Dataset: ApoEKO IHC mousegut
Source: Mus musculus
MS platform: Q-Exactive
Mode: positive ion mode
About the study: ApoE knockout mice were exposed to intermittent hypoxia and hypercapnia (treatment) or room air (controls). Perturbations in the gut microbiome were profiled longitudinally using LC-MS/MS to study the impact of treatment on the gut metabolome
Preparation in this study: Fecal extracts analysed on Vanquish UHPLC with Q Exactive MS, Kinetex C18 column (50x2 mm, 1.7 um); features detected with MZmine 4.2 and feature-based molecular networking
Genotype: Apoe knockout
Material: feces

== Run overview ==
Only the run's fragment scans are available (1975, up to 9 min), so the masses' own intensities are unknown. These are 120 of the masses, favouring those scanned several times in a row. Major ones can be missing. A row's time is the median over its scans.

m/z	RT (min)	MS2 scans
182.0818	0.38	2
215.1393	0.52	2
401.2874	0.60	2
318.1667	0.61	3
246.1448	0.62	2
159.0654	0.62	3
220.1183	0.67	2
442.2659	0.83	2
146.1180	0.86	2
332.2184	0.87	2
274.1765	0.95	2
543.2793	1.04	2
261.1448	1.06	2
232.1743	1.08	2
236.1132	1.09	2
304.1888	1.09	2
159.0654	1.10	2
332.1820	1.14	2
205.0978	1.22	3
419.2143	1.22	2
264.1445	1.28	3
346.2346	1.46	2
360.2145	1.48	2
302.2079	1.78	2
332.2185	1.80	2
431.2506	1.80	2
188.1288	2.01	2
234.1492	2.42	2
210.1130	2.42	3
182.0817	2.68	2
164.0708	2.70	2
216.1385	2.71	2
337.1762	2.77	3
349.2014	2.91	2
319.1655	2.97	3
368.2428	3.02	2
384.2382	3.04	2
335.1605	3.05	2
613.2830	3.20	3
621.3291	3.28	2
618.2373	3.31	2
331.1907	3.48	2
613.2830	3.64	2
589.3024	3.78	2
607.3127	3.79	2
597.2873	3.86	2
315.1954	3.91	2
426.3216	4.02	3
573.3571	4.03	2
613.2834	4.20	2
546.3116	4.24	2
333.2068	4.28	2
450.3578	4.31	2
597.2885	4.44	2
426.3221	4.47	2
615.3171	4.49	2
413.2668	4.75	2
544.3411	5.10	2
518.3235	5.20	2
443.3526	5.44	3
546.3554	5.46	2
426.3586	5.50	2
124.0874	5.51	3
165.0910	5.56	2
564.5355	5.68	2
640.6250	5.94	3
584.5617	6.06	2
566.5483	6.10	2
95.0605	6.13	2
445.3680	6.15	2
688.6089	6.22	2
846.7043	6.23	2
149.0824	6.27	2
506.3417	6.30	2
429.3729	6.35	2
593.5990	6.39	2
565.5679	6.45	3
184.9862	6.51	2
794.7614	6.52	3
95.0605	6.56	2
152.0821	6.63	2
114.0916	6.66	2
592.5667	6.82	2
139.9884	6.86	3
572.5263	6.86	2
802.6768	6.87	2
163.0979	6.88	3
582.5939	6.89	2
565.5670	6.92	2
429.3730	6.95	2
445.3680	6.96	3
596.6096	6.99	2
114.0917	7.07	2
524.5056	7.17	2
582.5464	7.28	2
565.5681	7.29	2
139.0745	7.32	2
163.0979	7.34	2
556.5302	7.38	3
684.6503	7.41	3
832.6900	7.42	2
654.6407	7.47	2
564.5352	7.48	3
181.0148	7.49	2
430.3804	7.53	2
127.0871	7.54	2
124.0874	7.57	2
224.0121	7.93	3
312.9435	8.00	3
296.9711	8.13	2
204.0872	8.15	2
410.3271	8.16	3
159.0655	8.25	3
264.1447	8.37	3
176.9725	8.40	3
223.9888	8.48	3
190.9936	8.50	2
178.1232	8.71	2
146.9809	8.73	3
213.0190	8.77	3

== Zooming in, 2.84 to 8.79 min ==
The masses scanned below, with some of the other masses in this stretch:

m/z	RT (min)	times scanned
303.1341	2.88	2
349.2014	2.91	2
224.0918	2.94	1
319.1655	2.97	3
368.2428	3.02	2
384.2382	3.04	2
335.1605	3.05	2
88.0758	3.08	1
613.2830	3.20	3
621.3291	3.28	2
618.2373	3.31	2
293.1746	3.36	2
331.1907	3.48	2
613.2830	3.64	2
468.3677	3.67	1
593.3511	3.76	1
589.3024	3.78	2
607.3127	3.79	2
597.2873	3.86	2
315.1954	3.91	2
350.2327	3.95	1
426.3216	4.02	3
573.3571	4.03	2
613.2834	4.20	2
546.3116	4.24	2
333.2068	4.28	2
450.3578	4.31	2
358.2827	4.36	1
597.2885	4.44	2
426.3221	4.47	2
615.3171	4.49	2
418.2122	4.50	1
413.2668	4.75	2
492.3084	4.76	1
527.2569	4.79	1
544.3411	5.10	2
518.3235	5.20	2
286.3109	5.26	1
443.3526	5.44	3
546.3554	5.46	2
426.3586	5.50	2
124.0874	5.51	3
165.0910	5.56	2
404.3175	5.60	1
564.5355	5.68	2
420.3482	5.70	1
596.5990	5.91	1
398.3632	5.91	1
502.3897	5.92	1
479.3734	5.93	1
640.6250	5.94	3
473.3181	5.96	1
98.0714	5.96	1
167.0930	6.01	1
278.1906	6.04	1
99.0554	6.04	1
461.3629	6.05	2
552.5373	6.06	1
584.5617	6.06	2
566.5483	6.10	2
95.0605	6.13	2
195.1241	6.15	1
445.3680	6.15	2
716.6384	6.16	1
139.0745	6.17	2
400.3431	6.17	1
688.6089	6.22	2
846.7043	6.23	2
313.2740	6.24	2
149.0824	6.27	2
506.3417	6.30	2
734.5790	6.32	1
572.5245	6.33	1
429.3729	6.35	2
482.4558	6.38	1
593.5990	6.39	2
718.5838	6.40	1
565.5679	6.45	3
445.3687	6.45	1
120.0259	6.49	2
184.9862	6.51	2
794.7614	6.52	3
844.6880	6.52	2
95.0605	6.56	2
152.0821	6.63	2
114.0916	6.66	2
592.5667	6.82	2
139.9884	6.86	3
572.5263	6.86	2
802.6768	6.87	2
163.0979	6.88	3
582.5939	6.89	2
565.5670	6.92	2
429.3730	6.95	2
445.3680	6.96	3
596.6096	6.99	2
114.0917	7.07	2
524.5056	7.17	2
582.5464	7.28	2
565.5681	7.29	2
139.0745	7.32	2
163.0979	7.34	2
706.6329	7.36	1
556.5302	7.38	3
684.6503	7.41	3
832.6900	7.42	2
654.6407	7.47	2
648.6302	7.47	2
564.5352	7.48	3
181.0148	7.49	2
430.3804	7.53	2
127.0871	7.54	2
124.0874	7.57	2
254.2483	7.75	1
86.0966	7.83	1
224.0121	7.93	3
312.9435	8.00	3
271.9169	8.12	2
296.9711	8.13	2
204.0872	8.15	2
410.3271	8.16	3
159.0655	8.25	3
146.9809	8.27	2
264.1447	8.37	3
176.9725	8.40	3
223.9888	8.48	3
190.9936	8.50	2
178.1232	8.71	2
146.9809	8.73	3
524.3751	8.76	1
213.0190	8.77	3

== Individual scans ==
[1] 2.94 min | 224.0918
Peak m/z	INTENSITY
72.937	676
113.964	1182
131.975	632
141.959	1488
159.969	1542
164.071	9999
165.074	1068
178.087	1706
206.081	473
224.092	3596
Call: Best ion formula, uncertain: C11H14NO4+. The call may need more than this one scan. (p = 0.75).
Peak formulas, by exact mass:
164.071 = C9H10NO2+
178.087 = C10H12NO2+
206.081 = C11H12NO3+
224.092 = precursor

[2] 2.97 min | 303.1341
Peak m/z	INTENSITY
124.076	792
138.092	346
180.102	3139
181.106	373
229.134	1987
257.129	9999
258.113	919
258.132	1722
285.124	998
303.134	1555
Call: Composition C16H19N2O4+; not identified further. A better scan would help confirm this. (p = 0.97).
Peak formulas, by exact mass:
124.076 = C7H10NO+
180.102 = C10H14NO2+
229.134 = C14H17N2O+
257.129 = C15H17N2O2+
258.113 = C15H16NO3+
285.124 = C16H17N2O3+
303.134 = precursor

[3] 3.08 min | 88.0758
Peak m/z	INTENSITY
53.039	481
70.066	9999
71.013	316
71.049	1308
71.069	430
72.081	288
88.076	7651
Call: Likely formula C4H9NO ([M+H]+, ion C4H10NO+). A better scan would help confirm this. (p = 0.92).
Possible structures for C4H9NO [M+H]+ (probability):
0.12 4-Aminobutanal, NCCCC=O
0.88 none of these
Peak formulas, by exact mass:
53.039 = C4H5+
70.066 = C4H8N+
71.049 = C4H7O+
88.076 = precursor

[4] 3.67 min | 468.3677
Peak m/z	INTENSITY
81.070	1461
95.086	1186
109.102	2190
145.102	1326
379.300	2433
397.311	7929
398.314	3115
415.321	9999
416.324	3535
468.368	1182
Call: [M+NH4]+ of C27H46O5, probably trihydroxycholestanoic acid, CC(CCCC(C)C1CCC2C3C(O)CC4CC(O)CCC4(C)C3CC(O)C12C)C(=O)O. (p = 0.74). Likely class: Steroids and steroid derivatives.
Possible structures for C27H46O5 [M+NH4]+ (probability):
0.74 trihydroxycholestanoic acid, CC(CCCC(C)C1CCC2C3C(O)CC4CC(O)CCC4(C)C3CC(O)C12C)C(=O)O
0.03 CC(CCCC(C)C1CC(O)C2C3C(O)CC4CC(O)CCC4(C)C3CCC12C)C(=O)O
0.23 none of these
Peak formulas, by exact mass:
81.070 = C6H9+
95.086 = C7H11+
109.102 = C8H13+
145.102 = C11H13+
379.300 = C27H39O+
397.311 = C27H41O2+
415.321 = C27H43O3+
468.368 = precursor

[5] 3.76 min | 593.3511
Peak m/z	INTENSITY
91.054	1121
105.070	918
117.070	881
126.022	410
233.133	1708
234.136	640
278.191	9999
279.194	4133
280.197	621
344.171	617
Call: Fragments with one fitting formula: 117.070 C9H9+, 105.070 C8H9+, 91.054 C7H7+.

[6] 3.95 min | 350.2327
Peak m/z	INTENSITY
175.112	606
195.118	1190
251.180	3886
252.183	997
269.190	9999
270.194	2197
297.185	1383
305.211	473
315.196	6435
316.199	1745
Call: Composition C20H32NO4+; not identified further. (p = 1.00).
Peak formulas, by exact mass:
175.112 = C12H15O+
251.180 = C19H23+
269.190 = C19H25O+
297.185 = C20H25O2+
305.211 = C19H29O3+
315.196 = C20H27O3+

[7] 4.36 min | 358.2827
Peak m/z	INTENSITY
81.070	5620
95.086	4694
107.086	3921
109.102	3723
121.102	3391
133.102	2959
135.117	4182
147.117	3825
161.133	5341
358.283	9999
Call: Fragments with one fitting formula: 161.133 C12H17+, 147.117 C11H15+, 135.117 C10H15+, 133.102 C10H13+, 121.102 C9H13+, 109.102 C8H13+, 107.086 C8H11+, 95.086 C7H11+, 81.070 C6H9+.

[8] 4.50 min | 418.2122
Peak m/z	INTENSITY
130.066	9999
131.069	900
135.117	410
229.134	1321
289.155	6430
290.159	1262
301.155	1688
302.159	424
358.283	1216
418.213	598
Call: Likely formula C25H27N3O3 ([M+H]+, ion C25H28N3O3+). (p = 0.87).
Peak formulas, by exact mass:
130.066 = C9H8N+
135.117 = C10H15+
229.134 = C14H17N2O+
289.155 = C16H21N2O3+
301.155 = C17H21N2O3+
418.213 = precursor

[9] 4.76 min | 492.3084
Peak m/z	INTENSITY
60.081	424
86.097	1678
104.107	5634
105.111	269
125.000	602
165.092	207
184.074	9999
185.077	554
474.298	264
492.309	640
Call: Tentatively the lipid LPC 16:2 (C24H46NO7P, [M+H]+). (p = 0.66).
Peak formulas, by exact mass:
60.081 = C3H10N+
86.097 = C5H12N+
104.107 = C5H14NO+
125.000 = C2H6O4P+
184.074 = C5H15NO4P+
492.309 = precursor

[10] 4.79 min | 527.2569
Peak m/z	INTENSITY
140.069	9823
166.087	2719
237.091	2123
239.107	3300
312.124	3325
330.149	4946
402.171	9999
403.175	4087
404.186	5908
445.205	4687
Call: Unknown.

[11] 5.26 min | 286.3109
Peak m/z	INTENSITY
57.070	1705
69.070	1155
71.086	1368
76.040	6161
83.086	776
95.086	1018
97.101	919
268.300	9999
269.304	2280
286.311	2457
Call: Likely formula C18H39NO ([M+H]+, ion C18H40NO+). (p = 0.89).
Peak formulas, by exact mass:
57.070 = C4H9+
69.070 = C5H9+
71.086 = C5H11+
83.086 = C6H11+
95.086 = C7H11+
97.101 = C7H13+
268.300 = C18H38N+
286.311 = precursor

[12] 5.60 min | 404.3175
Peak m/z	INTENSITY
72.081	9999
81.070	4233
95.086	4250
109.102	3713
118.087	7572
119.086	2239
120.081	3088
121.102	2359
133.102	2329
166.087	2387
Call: Likely formula C25H41NO3 ([M+H]+, ion C25H42NO3+). (p = 0.90).
Peak formulas, by exact mass:
72.081 = C4H10N+
81.070 = C6H9+
95.086 = C7H11+
109.102 = C8H13+
118.087 = C5H12NO2+
119.086 = C9H11+
120.081 = C8H10N+
121.102 = C9H13+
133.102 = C10H13+
166.087 = C9H12NO2+

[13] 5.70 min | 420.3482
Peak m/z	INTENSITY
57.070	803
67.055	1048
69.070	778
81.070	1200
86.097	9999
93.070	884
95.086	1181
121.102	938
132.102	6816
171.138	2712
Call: Likely formula C26H45NO3 ([M+H]+, ion C26H46NO3+). (p = 0.99).
Peak formulas, by exact mass:
57.070 = C4H9+
67.055 = C5H7+
69.070 = C5H9+
81.070 = C6H9+
86.097 = C5H12N+
93.070 = C7H9+
95.086 = C7H11+
121.102 = C9H13+
132.102 = C6H14NO2+
171.138 = C10H19O2+

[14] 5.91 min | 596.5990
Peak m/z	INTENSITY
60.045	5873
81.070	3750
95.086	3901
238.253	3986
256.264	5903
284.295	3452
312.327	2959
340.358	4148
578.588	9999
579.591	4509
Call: Likely formula C38H77NO3 ([M+H]+, ion C38H78NO3+). (p = 0.98).
Peak formulas, by exact mass:
60.045 = C2H6NO+
81.070 = C6H9+
95.086 = C7H11+
238.253 = C16H32N+
256.264 = C16H34NO+
284.295 = C18H38NO+
312.327 = C20H42NO+
340.358 = C22H46NO+
578.588 = C38H76NO2+

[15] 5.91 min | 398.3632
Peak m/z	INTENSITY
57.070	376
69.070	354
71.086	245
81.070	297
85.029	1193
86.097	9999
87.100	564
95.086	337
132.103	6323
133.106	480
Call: [M+H]+ of C24H47NO3; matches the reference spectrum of CCCCCCCCCCCCCCCCCC(=O)NC(CC(C)C)C(=O)O. Chain isomers are possible.
Peak formulas, by exact mass:
81.070 = C6H9+
86.097 = C5H12N+
95.086 = C7H11+
132.103 = C6H14NO2+

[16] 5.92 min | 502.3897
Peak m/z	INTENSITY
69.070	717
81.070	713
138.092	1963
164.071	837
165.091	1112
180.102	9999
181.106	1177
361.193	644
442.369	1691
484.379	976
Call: Best ion formula, uncertain: C31H52NO4+. (p = 0.65).
Peak formulas, by exact mass:
69.070 = C5H9+
81.070 = C6H9+
138.092 = C8H12NO+
164.071 = C9H10NO2+
165.091 = C10H13O2+
180.102 = C10H14NO2+
442.369 = C29H48NO2+
484.379 = C31H50NO3+

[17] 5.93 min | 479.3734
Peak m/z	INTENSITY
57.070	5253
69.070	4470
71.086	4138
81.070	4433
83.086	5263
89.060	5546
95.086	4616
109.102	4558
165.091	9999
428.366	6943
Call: Composition C29H51O5+; not identified further. This ion alone may not settle the call. (p = 0.92).
Peak formulas, by exact mass:
57.070 = C4H9+
69.070 = C5H9+
71.086 = C5H11+
81.070 = C6H9+
83.086 = C6H11+
95.086 = C7H11+
109.102 = C8H13+
165.091 = C10H13O2+

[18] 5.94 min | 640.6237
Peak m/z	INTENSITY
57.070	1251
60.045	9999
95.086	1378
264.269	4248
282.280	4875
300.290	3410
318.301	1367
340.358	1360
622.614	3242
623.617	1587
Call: Likely formula C40H81NO4 ([M+H]+, ion C40H82NO4+). (p = 0.99).
Peak formulas, by exact mass:
57.070 = C4H9+
60.045 = C2H6NO+
95.086 = C7H11+
264.269 = C18H34N+
282.280 = C18H36NO+
300.290 = C18H38NO2+
318.301 = C18H40NO3+
340.358 = C22H46NO+
622.614 = C40H80NO3+

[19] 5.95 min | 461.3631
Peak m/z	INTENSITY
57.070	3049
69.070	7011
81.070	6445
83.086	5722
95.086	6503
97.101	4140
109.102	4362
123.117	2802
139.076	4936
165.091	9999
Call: Composition C29H49O4+; not identified further. (p = 0.99).
Peak formulas, by exact mass:
57.070 = C4H9+
69.070 = C5H9+
81.070 = C6H9+
83.086 = C6H11+
95.086 = C7H11+
97.101 = C7H13+
109.102 = C8H13+
123.117 = C9H15+
139.076 = C8H11O2+
165.091 = C10H13O2+

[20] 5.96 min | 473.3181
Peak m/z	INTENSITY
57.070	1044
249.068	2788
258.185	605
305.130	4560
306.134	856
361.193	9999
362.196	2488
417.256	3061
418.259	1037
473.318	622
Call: Likely formula C29H45O3P ([M+H]+, ion C29H46O3P+). (p = 0.94). Likely class: Benzene and substituted derivatives.
Possible structures for C29H45O3P [M+H]+ (probability):
0.25 CC(C)(C)c1ccc(OP(C)(=O)Oc2ccc(C(C)(C)C)cc2C(C)(C)C)c(C(C)(C)C)c1
0.14 bis(2,4-ditert-butylphenyl) methyl phosphite, COP(Oc1ccc(C(C)(C)C)cc1C(C)(C)C)Oc1ccc(C(C)(C)C)cc1C(C)(C)C
0.11 Cc1cc(C(C)(C)C)c(OP(O)Oc2ccc(C(C)(C)C)cc2C(C)(C)C)c(C(C)(C)C)c1
0.50 none of these
Peak formulas, by exact mass:
57.070 = C4H9+
249.068 = C13H14O3P+
305.130 = C17H22O3P+
361.193 = C21H30O3P+
417.256 = C25H38O3P+
473.318 = precursor

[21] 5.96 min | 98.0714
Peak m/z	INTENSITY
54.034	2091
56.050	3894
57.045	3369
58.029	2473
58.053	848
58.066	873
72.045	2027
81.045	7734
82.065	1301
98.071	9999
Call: Composition C4H8N3+; not identified further. (p = 1.00).
Peak formulas, by exact mass:
54.034 = C3H4N+
56.050 = C3H6N+
57.045 = C2H5N2+
58.066 = C3H8N+
81.045 = C4H5N2+
98.071 = precursor

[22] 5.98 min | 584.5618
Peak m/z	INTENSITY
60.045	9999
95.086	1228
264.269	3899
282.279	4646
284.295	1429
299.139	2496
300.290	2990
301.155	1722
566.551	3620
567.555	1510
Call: Likely formula C36H73NO4 ([M+H]+, ion C36H74NO4+). (p = 0.99).
Peak formulas, by exact mass:
60.045 = C2H6NO+
95.086 = C7H11+
264.269 = C18H34N+
282.279 = C18H36NO+
284.295 = C18H38NO+
300.290 = C18H38NO2+
566.551 = C36H72NO3+

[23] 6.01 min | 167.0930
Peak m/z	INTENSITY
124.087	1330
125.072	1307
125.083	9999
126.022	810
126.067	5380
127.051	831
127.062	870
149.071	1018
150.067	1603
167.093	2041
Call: Composition C7H11N4O+; not identified further. (p = 0.96).
Peak formulas, by exact mass:
124.087 = C6H10N3+
125.072 = C6H9N2O+
125.083 = C5H9N4+
126.067 = C5H8N3O+
127.062 = C4H7N4O+
150.067 = C7H8N3O+
167.093 = precursor

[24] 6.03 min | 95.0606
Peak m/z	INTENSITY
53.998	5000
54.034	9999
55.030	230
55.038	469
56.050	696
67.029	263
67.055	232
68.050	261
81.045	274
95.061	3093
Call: Composition C5H7N2+; not identified further. (p = 1.00).
Peak formulas, by exact mass:
54.034 = C3H4N+
56.050 = C3H6N+
95.061 = precursor

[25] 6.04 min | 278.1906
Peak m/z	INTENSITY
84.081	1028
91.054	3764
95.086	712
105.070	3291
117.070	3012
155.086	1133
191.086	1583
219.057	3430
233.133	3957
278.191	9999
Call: Composition C20H24N+; not identified further. (p = 1.00).
Peak formulas, by exact mass:
84.081 = C5H10N+
91.054 = C7H7+
95.086 = C7H11+
105.070 = C8H9+
117.070 = C9H9+
155.086 = C12H11+
191.086 = C15H11+
233.133 = C18H17+
278.191 = precursor

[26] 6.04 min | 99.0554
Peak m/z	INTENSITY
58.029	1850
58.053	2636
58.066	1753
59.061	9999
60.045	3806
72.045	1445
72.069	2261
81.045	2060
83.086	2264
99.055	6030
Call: Composition C4H7N2O+; not identified further. (p = 0.98).
Peak formulas, by exact mass:
58.029 = C2H4NO+
60.045 = C2H6NO+
72.045 = C3H6NO+
81.045 = C4H5N2+
99.055 = precursor

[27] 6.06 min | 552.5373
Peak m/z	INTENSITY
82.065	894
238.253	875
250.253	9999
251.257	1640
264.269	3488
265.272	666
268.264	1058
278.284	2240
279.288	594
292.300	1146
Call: ceramide; Cer 35:1;O2; C35H69NO3; [M+H]+. Sum composition; the individual chains are not resolved.
Peak formulas, by exact mass:
82.065 = C5H8N+
238.253 = C16H32N+
250.253 = C17H32N+
264.269 = C18H34N+
268.264 = C17H34NO+
278.284 = C19H36N+
292.300 = C20H38N+

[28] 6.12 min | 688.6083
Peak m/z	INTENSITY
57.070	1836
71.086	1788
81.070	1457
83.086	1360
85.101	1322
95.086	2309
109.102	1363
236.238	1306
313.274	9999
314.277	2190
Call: Likely formula C40H78O7 ([M+NH4]+, ion C40H82NO7+). (p = 0.91).
Possible structures for C40H78O7 [M+NH4]+ (probability):
0.06 CCCCCCCCCCCCCCCCCC(=O)OCC(O)COCC(O)COC(=O)CCCCCCCCCCCCCCC (in silico)
0.04 CCCCCCCCCCCCCCCCCC(=O)OCC(COC(=O)CCCCCCCCCCCCCCC)OCC(O)CO
0.04 CCCCCCCCCCCCCCCCCC(=O)OCC(CO)OC(CO)COC(=O)CCCCCCCCCCCCCCC
0.86 none of these
Peak formulas, by exact mass:
57.070 = C4H9+
71.086 = C5H11+
81.070 = C6H9+
83.086 = C6H11+
85.101 = C6H13+
95.086 = C7H11+
109.102 = C8H13+
236.238 = C16H30N+
313.274 = C19H37O3+

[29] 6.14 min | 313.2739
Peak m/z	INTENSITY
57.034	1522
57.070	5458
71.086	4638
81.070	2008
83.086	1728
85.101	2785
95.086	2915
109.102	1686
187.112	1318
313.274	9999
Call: Composition C19H37O3+; not identified further. (p = 1.00). Likely class: Glycerolipids.
Peak formulas, by exact mass:
57.034 = C3H5O+
57.070 = C4H9+
71.086 = C5H11+
81.070 = C6H9+
83.086 = C6H11+
85.101 = C6H13+
95.086 = C7H11+
109.102 = C8H13+
313.274 = precursor

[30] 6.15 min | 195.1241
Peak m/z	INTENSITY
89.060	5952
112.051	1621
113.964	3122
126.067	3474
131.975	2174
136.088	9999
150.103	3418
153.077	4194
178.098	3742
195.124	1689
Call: Composition C9H15N4O+; not identified further. This ion alone may not settle the call. (p = 0.94).
Peak formulas, by exact mass:
112.051 = C4H6N3O+
126.067 = C5H8N3O+
136.088 = C7H10N3+
150.103 = C8H12N3+
153.077 = C6H9N4O+
178.098 = C9H12N3O+
195.124 = precursor

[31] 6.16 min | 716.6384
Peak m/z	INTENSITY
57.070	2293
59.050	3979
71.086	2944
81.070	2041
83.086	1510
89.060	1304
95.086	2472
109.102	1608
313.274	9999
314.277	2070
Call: Candidate ion formulas, none certain: C42H86NO7+, score 0.36. Fragments with one fitting formula: 109.102 C8H13+, 95.086 C7H11+, 89.060 C4H9O2+, 83.086 C6H11+, 81.070 C6H9+, 71.086 C5H11+, 59.050 C3H7O+, 57.070 C4H9+.

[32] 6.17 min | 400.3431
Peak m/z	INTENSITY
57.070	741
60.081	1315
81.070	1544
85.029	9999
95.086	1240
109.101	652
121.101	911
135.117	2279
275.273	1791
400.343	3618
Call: Lipid: CAR 16:0 (C23H45NO4, [M+H]+).
Peak formulas, by exact mass:
57.070 = C4H9+
60.081 = C3H10N+
81.070 = C6H9+
85.029 = C4H5O2+
95.086 = C7H11+
109.101 = C8H13+
121.101 = C9H13+
135.117 = C10H15+
275.273 = C20H35+
400.343 = precursor

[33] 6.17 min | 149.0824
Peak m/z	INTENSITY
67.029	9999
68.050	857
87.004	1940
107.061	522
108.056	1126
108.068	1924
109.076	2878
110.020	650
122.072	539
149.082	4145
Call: Composition C7H9N4+; not identified further. (p = 0.99).
Possible structures for C7H8N4 [M+H]+ (probability):
0.08 (2,6-dimethylpyrimidin-4-yl)cyanamide, Cc1cc(NC#N)nc(C)n1
0.03 Cc1nc(C)nc(CC#N)n1 (in silico)
0.89 none of these
Peak formulas, by exact mass:
67.029 = C3H3N2+
68.050 = C4H6N+
107.061 = C6H7N2+
108.056 = C5H6N3+
108.068 = C6H8N2+•
109.076 = C6H9N2+
122.072 = C6H8N3+
149.082 = precursor

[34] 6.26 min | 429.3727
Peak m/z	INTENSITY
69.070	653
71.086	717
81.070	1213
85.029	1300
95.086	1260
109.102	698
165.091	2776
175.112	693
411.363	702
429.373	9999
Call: Composition C29H49O2+; not identified further. (p = 1.00).
Peak formulas, by exact mass:
69.070 = C5H9+
71.086 = C5H11+
81.070 = C6H9+
85.029 = C4H5O2+
95.086 = C7H11+
109.102 = C8H13+
165.091 = C10H13O2+
175.112 = C12H15O+
411.363 = C29H47O+
429.373 = precursor

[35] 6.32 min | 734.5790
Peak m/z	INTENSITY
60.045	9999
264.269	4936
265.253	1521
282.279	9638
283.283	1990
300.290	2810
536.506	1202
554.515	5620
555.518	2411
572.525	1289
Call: Likely formula C40H79NO10 ([M+H]+, ion C40H80NO10+). (p = 0.99).
Peak formulas, by exact mass:
60.045 = C2H6NO+
264.269 = C18H34N+
265.253 = C18H33O+
282.279 = C18H36NO+
300.290 = C18H38NO2+
536.506 = C34H66NO3+
554.515 = C34H68NO4+
572.525 = C34H70NO5+

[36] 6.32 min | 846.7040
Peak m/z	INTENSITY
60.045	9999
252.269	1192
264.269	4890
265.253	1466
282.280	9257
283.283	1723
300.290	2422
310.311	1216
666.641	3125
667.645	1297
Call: Likely formula C48H95NO10 ([M+H]+, ion C48H96NO10+). (p = 0.96).
Peak formulas, by exact mass:
60.045 = C2H6NO+
252.269 = C17H34N+
264.269 = C18H34N+
265.253 = C18H33O+
282.280 = C18H36NO+
300.290 = C18H38NO2+
310.311 = C20H40NO+
666.641 = C42H84NO4+

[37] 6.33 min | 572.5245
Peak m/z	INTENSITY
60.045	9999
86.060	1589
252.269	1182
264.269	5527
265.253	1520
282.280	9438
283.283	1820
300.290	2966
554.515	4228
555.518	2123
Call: Composition C34H70NO5+; not identified further. (p = 1.00).
Peak formulas, by exact mass:
60.045 = C2H6NO+
86.060 = C4H8NO+
252.269 = C17H34N+
264.269 = C18H34N+
265.253 = C18H33O+
282.280 = C18H36NO+
300.290 = C18H38NO2+
554.515 = C34H68NO4+

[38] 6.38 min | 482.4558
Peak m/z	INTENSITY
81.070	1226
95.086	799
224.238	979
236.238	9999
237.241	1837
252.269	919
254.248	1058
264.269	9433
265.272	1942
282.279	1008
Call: [M+H]+ of Cer 30:1;O2, C30H59NO3 (rule-based lipid annotation).
Peak formulas, by exact mass:
81.070 = C6H9+
95.086 = C7H11+
224.238 = C15H30N+
236.238 = C16H30N+
252.269 = C17H34N+
254.248 = C16H32NO+
264.269 = C18H34N+
282.279 = C18H36NO+

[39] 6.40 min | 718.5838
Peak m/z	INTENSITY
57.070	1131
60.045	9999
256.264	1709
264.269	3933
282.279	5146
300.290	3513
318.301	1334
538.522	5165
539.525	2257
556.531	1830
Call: Likely formula C40H79NO9 ([M+H]+, ion C40H80NO9+). (p = 0.98).
Peak formulas, by exact mass:
57.070 = C4H9+
60.045 = C2H6NO+
256.264 = C16H34NO+
264.269 = C18H34N+
282.279 = C18H36NO+
300.290 = C18H38NO2+
318.301 = C18H40NO3+
538.522 = C34H68NO3+
556.531 = C34H70NO4+

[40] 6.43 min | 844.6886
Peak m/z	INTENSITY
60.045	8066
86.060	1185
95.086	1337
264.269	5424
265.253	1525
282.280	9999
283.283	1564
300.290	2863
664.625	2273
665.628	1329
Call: Likely formula C48H93NO10 ([M+H]+, ion C48H94NO10+). (p = 0.97).
Peak formulas, by exact mass:
60.045 = C2H6NO+
86.060 = C4H8NO+
95.086 = C7H11+
264.269 = C18H34N+
265.253 = C18H33O+
282.280 = C18H36NO+
300.290 = C18H38NO2+
664.625 = C42H82NO4+

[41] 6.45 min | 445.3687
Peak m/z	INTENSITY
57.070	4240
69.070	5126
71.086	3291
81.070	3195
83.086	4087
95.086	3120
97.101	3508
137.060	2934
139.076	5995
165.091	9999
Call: Composition C29H49O3+; not identified further. (p = 0.98).
Peak formulas, by exact mass:
57.070 = C4H9+
69.070 = C5H9+
71.086 = C5H11+
81.070 = C6H9+
83.086 = C6H11+
95.086 = C7H11+
97.101 = C7H13+
137.060 = C8H9O2+
139.076 = C8H11O2+
165.091 = C10H13O2+

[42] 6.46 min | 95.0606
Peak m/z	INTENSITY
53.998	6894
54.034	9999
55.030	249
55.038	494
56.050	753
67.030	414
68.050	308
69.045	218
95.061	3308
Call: Composition C5H7N2+; not identified further. (p = 1.00).
Peak formulas, by exact mass:
54.034 = C3H4N+
56.050 = C3H6N+
67.030 = C3H3N2+
95.061 = precursor

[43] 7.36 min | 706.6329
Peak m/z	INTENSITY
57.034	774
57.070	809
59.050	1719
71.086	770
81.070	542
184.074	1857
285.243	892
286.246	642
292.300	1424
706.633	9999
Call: Fragments with one fitting formula: 81.070 C6H9+, 71.086 C5H11+, 59.050 C3H7O+, 57.070 C4H9+, 57.034 C3H5O+.

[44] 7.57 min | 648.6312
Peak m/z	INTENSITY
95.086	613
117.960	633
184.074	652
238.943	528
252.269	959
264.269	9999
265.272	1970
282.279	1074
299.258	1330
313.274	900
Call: [M+H]+ of Cer 18:1;O2/24:1, C42H81NO3 (rule-based lipid annotation). Double-bond positions are not determined.
Peak formulas, by exact mass:
95.086 = C7H11+
252.269 = C17H34N+
264.269 = C18H34N+
282.279 = C18H36NO+
299.258 = C18H35O3+
313.274 = C19H37O3+

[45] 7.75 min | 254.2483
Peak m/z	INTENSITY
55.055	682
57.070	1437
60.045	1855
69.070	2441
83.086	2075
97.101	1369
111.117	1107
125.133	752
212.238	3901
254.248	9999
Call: Likely formula C16H31NO ([M+H]+, ion C16H32NO+). (p = 0.81).
Peak formulas, by exact mass:
55.055 = C4H7+
57.070 = C4H9+
60.045 = C2H6NO+
69.070 = C5H9+
83.086 = C6H11+
97.101 = C7H13+
111.117 = C8H15+
125.133 = C9H17+
212.238 = C14H30N+
254.248 = precursor

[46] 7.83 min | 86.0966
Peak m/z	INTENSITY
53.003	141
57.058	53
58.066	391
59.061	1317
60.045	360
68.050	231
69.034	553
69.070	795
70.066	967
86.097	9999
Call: Composition C5H12N+; not identified further. Possibly formed in the source.

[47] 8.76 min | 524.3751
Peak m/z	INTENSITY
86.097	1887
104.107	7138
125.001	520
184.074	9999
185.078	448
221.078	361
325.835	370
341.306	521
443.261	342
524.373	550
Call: Candidate ion formulas, none certain: C33H50NO4+, score 0.48. Fragments with one fitting formula: 104.107 C5H14NO+, 86.097 C5H12N+. Often a marker: 104.107 (choline); isomers are possible.

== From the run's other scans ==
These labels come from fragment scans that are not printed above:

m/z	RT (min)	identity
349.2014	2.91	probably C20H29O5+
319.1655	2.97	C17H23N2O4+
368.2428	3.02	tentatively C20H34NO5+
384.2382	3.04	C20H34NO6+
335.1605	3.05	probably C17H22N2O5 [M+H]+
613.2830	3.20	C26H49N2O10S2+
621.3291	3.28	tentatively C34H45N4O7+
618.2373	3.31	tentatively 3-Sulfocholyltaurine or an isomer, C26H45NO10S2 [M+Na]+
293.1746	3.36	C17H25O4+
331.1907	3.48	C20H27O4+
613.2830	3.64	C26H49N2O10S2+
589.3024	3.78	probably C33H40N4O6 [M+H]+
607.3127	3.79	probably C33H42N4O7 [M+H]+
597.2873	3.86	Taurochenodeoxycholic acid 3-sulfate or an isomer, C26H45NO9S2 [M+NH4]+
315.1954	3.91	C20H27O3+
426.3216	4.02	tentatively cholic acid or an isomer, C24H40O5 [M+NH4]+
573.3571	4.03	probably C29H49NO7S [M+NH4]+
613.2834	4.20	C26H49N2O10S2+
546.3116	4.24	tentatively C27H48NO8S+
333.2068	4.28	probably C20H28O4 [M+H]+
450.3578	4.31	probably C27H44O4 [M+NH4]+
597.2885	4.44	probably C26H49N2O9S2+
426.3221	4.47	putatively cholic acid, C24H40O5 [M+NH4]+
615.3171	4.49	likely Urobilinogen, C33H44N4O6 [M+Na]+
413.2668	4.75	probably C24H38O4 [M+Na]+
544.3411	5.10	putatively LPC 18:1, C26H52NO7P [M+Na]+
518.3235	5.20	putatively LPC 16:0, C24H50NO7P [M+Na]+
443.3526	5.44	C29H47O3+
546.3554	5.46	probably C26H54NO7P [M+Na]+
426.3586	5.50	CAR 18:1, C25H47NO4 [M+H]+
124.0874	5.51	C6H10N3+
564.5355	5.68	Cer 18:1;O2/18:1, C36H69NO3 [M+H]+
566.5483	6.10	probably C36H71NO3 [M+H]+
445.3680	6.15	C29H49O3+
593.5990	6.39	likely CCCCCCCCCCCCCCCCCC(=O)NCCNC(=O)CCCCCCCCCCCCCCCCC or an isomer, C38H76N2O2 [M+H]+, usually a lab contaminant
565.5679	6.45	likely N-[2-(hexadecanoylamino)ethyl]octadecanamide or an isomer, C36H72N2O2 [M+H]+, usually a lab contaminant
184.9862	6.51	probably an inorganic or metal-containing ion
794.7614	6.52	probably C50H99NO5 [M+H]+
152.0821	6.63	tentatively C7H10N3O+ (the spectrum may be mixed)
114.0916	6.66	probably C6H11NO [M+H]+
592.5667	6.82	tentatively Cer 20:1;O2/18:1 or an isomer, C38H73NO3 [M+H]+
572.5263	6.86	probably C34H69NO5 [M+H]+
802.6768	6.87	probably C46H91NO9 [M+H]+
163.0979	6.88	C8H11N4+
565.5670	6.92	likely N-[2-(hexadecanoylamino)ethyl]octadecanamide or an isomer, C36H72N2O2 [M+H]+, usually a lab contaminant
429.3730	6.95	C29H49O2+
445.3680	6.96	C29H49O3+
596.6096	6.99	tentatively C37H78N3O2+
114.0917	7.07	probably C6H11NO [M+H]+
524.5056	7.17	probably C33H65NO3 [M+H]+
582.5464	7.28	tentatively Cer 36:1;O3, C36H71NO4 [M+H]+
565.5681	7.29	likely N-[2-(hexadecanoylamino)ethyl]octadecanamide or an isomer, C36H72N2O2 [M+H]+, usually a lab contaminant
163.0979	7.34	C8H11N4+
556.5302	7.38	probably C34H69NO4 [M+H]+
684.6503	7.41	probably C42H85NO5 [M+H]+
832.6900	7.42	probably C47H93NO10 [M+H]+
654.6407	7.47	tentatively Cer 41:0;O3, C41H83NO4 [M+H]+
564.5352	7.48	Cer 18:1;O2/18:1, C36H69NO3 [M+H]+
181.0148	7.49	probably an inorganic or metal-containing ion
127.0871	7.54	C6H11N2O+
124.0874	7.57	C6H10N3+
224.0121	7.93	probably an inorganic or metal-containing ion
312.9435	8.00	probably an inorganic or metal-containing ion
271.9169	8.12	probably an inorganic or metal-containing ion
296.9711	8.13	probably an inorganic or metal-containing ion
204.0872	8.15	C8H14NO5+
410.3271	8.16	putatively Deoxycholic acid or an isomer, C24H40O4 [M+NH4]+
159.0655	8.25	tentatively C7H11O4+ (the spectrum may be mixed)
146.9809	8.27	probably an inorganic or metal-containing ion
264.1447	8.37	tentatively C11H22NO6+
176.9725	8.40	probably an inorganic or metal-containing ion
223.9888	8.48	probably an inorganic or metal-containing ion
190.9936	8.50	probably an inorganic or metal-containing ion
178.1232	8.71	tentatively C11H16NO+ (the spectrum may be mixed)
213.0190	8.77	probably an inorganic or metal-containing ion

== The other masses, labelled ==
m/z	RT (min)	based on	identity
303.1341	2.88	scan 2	probably C16H19N2O4+
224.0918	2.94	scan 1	tentatively C11H14NO4+
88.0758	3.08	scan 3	probably C4H9NO [M+H]+
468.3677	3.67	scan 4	likely trihydroxycholestanoic acid, C27H46O5 [M+NH4]+
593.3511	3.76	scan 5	no label
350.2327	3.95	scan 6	C20H32NO4+
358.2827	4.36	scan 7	no label
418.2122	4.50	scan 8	probably C25H27N3O3 [M+H]+
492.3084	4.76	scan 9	tentatively LPC 16:2, C24H46NO7P [M+H]+
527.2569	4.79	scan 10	no label
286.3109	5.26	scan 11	probably C18H39NO [M+H]+
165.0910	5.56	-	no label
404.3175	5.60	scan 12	probably C25H41NO3 [M+H]+
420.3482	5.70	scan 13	probably C26H45NO3 [M+H]+
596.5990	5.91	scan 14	probably C38H77NO3 [M+H]+
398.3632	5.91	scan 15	putatively CCCCCCCCCCCCCCCCCC(=O)NC(CC(C)C)C(=O)O or an isomer, C24H47NO3 [M+H]+
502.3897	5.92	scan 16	tentatively C31H52NO4+
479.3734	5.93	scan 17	probably C29H51O5+
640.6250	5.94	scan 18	probably C40H81NO4 [M+H]+
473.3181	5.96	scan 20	probably C29H45O3P [M+H]+
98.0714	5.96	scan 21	C4H8N3+
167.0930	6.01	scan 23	C7H11N4O+
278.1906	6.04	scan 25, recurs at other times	C20H24N+ (perhaps background, or a peak's tail)
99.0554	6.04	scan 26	C4H7N2O+
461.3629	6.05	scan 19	C29H49O4+
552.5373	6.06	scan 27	Cer 35:1;O2, C35H69NO3 [M+H]+
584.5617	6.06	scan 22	probably C36H73NO4 [M+H]+
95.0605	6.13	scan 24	C5H7N2+
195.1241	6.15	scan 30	probably C9H15N4O+
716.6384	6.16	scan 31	no label
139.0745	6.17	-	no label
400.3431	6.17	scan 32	CAR 16:0, C23H45NO4 [M+H]+
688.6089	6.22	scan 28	probably C40H78O7 [M+NH4]+
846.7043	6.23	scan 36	probably C48H95NO10 [M+H]+
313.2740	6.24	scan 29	C19H37O3+
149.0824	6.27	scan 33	C7H9N4+
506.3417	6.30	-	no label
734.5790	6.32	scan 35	probably C40H79NO10 [M+H]+
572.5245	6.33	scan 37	C34H70NO5+
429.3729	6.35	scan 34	C29H49O2+
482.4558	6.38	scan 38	Cer 30:1;O2, C30H59NO3 [M+H]+
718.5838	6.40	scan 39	probably C40H79NO9 [M+H]+
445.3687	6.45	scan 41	C29H49O3+
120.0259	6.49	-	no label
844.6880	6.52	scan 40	probably C48H93NO10 [M+H]+
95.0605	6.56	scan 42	C5H7N2+
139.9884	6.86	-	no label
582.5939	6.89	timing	probably [M+NH4]+ of the molecule that gives 565.5670 (likely N-[2-(hexadecanoylamino)ethyl]octadecanamide or an isomer), usually a lab contaminant
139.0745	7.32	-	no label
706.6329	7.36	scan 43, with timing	probably [M+Na]+ of the molecule that gives 684.6503 (C42H85NO5)
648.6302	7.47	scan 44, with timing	Cer 18:1;O2/24:1, C42H81NO3 [M+H]+, though it may just be [M+H-2H2O]+ of the molecule that gives 684.6503 (C42H85NO5)
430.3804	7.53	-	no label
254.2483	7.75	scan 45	probably C16H31NO [M+H]+
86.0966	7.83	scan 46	probably C5H12N+
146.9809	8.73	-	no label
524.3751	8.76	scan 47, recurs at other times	no label (perhaps background, or a peak's tail)

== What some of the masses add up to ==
- At 6.92 min, 2 masses probably come from one molecule, likely N-[2-(hexadecanoylamino)ethyl]octadecanamide or an isomer (C36H72N2O2), usually a lab contaminant: 565.5670 [M+H]+ and 582.5939 [M+NH4]+.
- At 7.41 min, 2 masses probably come from one molecule, C42H85NO5: 684.6503 [M+H]+ and 706.6329 [M+Na]+.